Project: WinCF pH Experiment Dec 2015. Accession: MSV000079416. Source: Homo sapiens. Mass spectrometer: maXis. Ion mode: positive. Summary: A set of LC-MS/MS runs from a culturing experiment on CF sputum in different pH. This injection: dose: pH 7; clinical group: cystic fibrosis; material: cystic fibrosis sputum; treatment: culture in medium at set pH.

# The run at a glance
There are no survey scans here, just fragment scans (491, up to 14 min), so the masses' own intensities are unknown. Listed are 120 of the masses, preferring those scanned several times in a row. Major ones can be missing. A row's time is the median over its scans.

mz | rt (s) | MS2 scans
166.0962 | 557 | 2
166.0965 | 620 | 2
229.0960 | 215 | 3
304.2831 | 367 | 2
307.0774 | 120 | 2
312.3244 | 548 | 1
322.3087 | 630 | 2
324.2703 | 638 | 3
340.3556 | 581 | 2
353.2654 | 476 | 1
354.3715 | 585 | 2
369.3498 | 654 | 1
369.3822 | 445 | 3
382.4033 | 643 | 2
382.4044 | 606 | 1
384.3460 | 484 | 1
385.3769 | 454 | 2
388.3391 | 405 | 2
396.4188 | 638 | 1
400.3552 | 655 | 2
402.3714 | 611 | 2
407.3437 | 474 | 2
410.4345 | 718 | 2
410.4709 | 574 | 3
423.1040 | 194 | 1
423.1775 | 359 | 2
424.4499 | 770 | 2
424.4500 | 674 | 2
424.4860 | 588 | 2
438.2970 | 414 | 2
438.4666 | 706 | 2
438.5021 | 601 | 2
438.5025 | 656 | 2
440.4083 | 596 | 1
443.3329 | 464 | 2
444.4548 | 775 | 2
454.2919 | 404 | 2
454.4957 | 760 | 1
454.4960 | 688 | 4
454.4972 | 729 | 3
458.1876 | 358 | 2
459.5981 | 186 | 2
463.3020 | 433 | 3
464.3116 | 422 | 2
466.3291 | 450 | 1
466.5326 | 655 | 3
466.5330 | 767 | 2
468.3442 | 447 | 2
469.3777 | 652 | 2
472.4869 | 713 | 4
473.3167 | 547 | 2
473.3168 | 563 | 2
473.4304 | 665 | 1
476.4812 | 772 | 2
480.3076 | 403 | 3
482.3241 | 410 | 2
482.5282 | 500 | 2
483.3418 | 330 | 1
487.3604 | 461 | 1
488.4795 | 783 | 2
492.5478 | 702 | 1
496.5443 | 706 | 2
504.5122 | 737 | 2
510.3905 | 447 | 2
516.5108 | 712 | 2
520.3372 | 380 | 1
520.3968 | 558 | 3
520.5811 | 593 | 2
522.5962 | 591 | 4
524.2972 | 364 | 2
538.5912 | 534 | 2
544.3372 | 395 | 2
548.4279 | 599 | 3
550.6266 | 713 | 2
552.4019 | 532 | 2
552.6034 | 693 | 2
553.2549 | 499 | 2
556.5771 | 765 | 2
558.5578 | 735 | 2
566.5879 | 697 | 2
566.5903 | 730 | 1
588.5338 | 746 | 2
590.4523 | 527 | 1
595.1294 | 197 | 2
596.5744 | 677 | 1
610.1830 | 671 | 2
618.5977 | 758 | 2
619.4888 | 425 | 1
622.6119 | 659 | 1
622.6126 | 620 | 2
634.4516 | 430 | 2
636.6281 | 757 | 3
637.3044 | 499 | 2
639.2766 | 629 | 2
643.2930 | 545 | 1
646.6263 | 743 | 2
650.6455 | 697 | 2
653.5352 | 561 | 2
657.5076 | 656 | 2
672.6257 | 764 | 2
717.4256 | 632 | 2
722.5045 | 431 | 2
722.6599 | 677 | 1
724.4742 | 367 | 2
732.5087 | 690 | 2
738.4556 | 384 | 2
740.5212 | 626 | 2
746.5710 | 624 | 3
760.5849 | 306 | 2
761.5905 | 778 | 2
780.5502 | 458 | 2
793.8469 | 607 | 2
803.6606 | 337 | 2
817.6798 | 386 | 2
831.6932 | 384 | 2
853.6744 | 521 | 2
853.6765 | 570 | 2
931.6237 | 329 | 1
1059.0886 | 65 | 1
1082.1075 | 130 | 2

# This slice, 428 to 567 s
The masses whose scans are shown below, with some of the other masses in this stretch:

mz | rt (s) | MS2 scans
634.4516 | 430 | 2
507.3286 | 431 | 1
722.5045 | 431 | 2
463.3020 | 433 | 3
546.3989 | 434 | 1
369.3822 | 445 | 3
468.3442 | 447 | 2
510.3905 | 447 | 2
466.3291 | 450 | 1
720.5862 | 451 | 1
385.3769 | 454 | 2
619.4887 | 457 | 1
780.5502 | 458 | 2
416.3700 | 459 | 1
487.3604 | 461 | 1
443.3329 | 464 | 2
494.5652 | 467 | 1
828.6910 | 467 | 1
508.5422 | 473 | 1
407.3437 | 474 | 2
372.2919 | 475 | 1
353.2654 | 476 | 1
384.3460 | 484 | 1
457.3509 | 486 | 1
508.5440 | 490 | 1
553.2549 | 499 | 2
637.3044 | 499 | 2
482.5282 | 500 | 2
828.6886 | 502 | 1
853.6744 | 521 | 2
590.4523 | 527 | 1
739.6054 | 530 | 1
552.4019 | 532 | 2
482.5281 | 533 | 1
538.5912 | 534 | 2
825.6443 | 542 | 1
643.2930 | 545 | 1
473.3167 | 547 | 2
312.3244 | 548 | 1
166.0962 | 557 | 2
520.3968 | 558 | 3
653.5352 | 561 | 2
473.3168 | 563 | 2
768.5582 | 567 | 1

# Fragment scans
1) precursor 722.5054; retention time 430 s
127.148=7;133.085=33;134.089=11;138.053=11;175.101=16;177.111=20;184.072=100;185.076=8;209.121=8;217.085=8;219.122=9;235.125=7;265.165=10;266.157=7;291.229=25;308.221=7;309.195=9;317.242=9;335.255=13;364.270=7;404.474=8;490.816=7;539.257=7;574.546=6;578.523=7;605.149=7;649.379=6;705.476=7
Tentative composition C41H73NO7P+.

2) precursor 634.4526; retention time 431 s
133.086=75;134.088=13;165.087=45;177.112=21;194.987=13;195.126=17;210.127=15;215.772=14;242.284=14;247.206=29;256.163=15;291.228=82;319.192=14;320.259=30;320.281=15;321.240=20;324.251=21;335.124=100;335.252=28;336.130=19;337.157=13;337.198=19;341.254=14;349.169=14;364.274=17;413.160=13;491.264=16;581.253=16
Tentative composition C33H64NO10+.

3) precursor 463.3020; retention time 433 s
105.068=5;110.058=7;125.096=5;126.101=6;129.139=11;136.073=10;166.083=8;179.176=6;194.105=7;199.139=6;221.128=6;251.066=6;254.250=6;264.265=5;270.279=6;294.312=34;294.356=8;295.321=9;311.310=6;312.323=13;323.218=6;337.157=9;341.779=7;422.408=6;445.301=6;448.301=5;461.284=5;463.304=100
Fragments with one fitting formula: 129.139 C7H17N2+, 125.096 C8H13O+. No confident formula. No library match.

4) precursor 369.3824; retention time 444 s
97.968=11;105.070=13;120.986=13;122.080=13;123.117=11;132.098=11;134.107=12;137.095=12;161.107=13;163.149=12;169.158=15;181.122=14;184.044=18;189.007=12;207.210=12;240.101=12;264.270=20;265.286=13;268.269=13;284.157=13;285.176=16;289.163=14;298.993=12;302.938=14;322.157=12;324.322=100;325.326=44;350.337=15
Tentative composition C23H49N2O+. Some main peaks are unassigned, so the spectrum may be mixed.

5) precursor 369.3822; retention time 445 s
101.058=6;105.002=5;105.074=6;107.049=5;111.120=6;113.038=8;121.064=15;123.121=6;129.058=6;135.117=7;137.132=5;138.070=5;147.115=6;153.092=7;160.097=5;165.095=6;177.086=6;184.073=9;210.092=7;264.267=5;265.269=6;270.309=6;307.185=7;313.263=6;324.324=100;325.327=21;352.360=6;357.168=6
Precursor loses C2H7N to 324.324. Ion C23H49N2O+, likely [M+H]+ of C23H48N2O; structure open.
Candidates for C23H48N2O [M+H]+, with the chance of each: 31% Stearamidopropyl dimethylamine, CCCCCCCCCCCCCCCCCC(=O)NCCCN(C)C; 12% N-[3-(dimethylamino)propyl]-16-methylheptadecanamide, CC(C)CCCCCCCCCCCCCCC(=O)NCCCN(C)C; 57% not listed

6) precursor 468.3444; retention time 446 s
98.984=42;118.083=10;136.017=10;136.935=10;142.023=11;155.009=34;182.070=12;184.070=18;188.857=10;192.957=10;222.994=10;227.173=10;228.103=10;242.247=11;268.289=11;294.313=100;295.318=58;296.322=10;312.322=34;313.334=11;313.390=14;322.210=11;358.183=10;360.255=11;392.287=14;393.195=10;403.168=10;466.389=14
Tentative composition C23H51NO6P+.

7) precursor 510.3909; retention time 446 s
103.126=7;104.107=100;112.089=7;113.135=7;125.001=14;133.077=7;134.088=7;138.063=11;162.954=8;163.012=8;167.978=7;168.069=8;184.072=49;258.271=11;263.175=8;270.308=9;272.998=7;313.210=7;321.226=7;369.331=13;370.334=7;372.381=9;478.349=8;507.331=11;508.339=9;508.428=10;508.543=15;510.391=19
Tentatively the lipid LPC O-18:0 (C26H56NO6P, [M+H]+).

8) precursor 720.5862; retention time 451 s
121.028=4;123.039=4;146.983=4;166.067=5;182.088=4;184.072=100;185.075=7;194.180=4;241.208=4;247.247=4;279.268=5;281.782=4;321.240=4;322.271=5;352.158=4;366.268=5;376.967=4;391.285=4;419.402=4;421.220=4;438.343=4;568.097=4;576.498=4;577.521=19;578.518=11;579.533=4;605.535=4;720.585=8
Ion C40H83NO7P+, likely [M+H]+ of C40H82NO7P; structure open. Class: Glycerophospholipids.

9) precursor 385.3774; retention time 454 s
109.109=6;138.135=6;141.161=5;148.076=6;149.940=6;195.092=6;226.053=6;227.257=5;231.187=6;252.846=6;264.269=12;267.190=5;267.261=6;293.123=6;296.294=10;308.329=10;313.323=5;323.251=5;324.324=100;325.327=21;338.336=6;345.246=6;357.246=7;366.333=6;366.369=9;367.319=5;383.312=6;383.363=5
Formula candidates: C23H49N2O2+ 0.10. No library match.

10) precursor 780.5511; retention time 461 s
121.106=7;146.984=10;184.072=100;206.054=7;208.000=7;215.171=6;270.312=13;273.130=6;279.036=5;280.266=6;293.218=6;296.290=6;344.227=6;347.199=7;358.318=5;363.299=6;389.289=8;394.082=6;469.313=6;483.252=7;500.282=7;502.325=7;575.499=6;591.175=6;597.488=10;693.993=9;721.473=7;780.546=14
Ion C44H79NO8P+, likely [M+H]+ of C44H78NO8P; structure open.

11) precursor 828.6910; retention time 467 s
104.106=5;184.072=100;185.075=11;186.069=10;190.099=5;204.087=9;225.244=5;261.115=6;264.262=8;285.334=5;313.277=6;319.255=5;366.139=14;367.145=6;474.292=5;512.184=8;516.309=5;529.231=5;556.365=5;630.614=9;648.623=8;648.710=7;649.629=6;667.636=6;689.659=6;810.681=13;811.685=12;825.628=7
Precursor loses H2O to 810.681. Ion C47H95N3O6P+, likely [M+NH4]+ of C47H91N2O6P; structure open. Class: Sphingolipids.

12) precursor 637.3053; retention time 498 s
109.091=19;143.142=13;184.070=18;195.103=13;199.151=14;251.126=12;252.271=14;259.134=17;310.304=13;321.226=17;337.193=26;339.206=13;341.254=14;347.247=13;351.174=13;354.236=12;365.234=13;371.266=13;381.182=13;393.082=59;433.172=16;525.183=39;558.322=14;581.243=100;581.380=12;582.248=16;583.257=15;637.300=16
Precursor loses C4H8 to 581.243. No confident formula. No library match.

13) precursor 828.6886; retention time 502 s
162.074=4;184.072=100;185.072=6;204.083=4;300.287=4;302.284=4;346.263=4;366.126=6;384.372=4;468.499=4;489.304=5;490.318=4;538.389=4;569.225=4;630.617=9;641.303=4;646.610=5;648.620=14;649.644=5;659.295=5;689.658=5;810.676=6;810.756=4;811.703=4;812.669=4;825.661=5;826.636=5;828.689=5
Ion C47H95N3O6P+, likely [M+NH4]+ of C47H91N2O6P; structure open.

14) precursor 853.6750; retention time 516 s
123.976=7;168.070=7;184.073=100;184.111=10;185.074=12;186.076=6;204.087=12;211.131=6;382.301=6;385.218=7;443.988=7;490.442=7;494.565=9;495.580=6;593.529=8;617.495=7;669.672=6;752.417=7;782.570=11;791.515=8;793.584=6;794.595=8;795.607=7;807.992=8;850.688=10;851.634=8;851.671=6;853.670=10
Tentative composition C49H94N2O7P+.

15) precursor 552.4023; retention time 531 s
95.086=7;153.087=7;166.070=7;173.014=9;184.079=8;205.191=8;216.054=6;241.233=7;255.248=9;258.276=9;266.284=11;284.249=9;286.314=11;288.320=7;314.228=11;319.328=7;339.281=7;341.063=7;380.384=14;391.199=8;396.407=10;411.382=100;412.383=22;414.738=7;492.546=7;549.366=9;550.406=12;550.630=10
Tentative composition C28H59NO7P+. This scan alone may not settle the call.

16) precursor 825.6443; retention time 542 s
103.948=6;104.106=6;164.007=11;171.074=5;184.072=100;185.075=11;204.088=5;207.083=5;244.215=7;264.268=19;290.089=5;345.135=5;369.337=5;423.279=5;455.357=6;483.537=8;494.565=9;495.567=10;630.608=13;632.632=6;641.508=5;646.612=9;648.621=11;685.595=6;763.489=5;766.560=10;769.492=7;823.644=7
Tentative composition C47H90N2O7P+.

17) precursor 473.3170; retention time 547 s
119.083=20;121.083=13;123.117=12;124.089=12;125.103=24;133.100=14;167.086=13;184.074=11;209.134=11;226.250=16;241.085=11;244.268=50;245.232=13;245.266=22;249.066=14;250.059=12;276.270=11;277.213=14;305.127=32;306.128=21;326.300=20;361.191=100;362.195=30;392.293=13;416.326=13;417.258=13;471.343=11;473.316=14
Precursor loses C4H8 to 417.258. Fragments with one fitting formula: 133.100 C10H13+, 123.117 C9H15+. No confident formula. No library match.

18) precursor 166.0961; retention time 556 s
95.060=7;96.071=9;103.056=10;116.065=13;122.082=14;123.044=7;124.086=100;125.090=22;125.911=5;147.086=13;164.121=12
Precursor loses C2H2O to 124.086. Ion C8H12N3O+, likely [M+H]+ of C8H11N3O; structure open. This scan alone may not settle the call.

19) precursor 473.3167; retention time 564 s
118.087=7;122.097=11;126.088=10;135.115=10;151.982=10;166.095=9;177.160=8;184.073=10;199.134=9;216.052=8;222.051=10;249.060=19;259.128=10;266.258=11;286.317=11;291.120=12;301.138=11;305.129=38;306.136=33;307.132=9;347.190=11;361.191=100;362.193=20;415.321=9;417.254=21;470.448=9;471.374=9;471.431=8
Precursor loses C4H8 to 417.254. Ion C29H46O3P+, likely [M+H]+ of C29H45O3P; structure open. This scan alone may not settle the call.
Candidates for C29H45O3P [M+H]+, with the chance of each: 22% CC(C)(C)c1ccc(OP(C)(=O)Oc2ccc(C(C)(C)C)cc2C(C)(C)C)c(C(C)(C)C)c1; 12% bis(2,4-ditert-butylphenyl) methyl phosphite, COP(Oc1ccc(C(C)(C)C)cc1C(C)(C)C)Oc1ccc(C(C)(C)C)cc1C(C)(C)C; 10% Cc1cc(C(C)(C)C)c(OP(O)Oc2ccc(C(C)(C)C)cc2C(C)(C)C)c(C(C)(C)C)c1; 56% not listed

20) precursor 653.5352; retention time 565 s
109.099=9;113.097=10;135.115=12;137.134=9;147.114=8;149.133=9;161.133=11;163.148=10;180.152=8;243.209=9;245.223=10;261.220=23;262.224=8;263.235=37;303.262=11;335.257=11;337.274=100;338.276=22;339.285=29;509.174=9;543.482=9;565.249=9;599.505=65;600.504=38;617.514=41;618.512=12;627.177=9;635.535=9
Precursor loses 2 H2O to 617.514, 3 H2O to 599.505. Tentative composition C39H73O7+.

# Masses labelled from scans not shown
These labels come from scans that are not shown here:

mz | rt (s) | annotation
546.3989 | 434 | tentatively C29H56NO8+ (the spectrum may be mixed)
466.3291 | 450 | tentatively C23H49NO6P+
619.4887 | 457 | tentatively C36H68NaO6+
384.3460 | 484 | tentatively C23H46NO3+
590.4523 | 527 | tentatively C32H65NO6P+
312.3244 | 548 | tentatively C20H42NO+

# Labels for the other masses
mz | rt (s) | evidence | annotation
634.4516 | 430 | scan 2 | tentatively C33H64NO10+
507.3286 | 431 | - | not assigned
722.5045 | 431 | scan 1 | tentatively C41H73NO7P+
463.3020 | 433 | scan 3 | not assigned
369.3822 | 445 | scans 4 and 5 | probably C23H48N2O [M+H]+
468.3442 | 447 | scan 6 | tentatively C23H51NO6P+
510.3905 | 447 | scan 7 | tentatively LPC O-18:0, C26H56NO6P [M+H]+
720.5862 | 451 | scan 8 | probably C40H82NO7P [M+H]+
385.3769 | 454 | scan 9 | not assigned
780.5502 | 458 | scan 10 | probably C44H78NO8P [M+H]+
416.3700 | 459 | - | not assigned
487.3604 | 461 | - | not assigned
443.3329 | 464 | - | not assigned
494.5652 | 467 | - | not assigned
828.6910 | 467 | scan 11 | probably C47H91N2O6P [M+NH4]+
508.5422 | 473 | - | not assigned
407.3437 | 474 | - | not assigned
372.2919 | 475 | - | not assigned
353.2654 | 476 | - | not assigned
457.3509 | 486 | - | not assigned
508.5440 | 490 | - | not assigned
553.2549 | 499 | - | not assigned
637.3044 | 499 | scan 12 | not assigned
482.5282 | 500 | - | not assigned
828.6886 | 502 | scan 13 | probably C47H91N2O6P [M+NH4]+
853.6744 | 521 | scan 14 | tentatively C49H94N2O7P+
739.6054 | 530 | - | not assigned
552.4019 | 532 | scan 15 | tentatively C28H59NO7P+
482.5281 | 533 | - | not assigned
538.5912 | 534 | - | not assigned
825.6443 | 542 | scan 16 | tentatively C47H90N2O7P+
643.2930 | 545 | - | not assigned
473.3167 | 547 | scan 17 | not assigned
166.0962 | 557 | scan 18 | probably C8H11N3O [M+H]+
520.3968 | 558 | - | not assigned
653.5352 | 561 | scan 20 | tentatively C39H73O7+
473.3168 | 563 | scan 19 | probably C29H45O3P [M+H]+
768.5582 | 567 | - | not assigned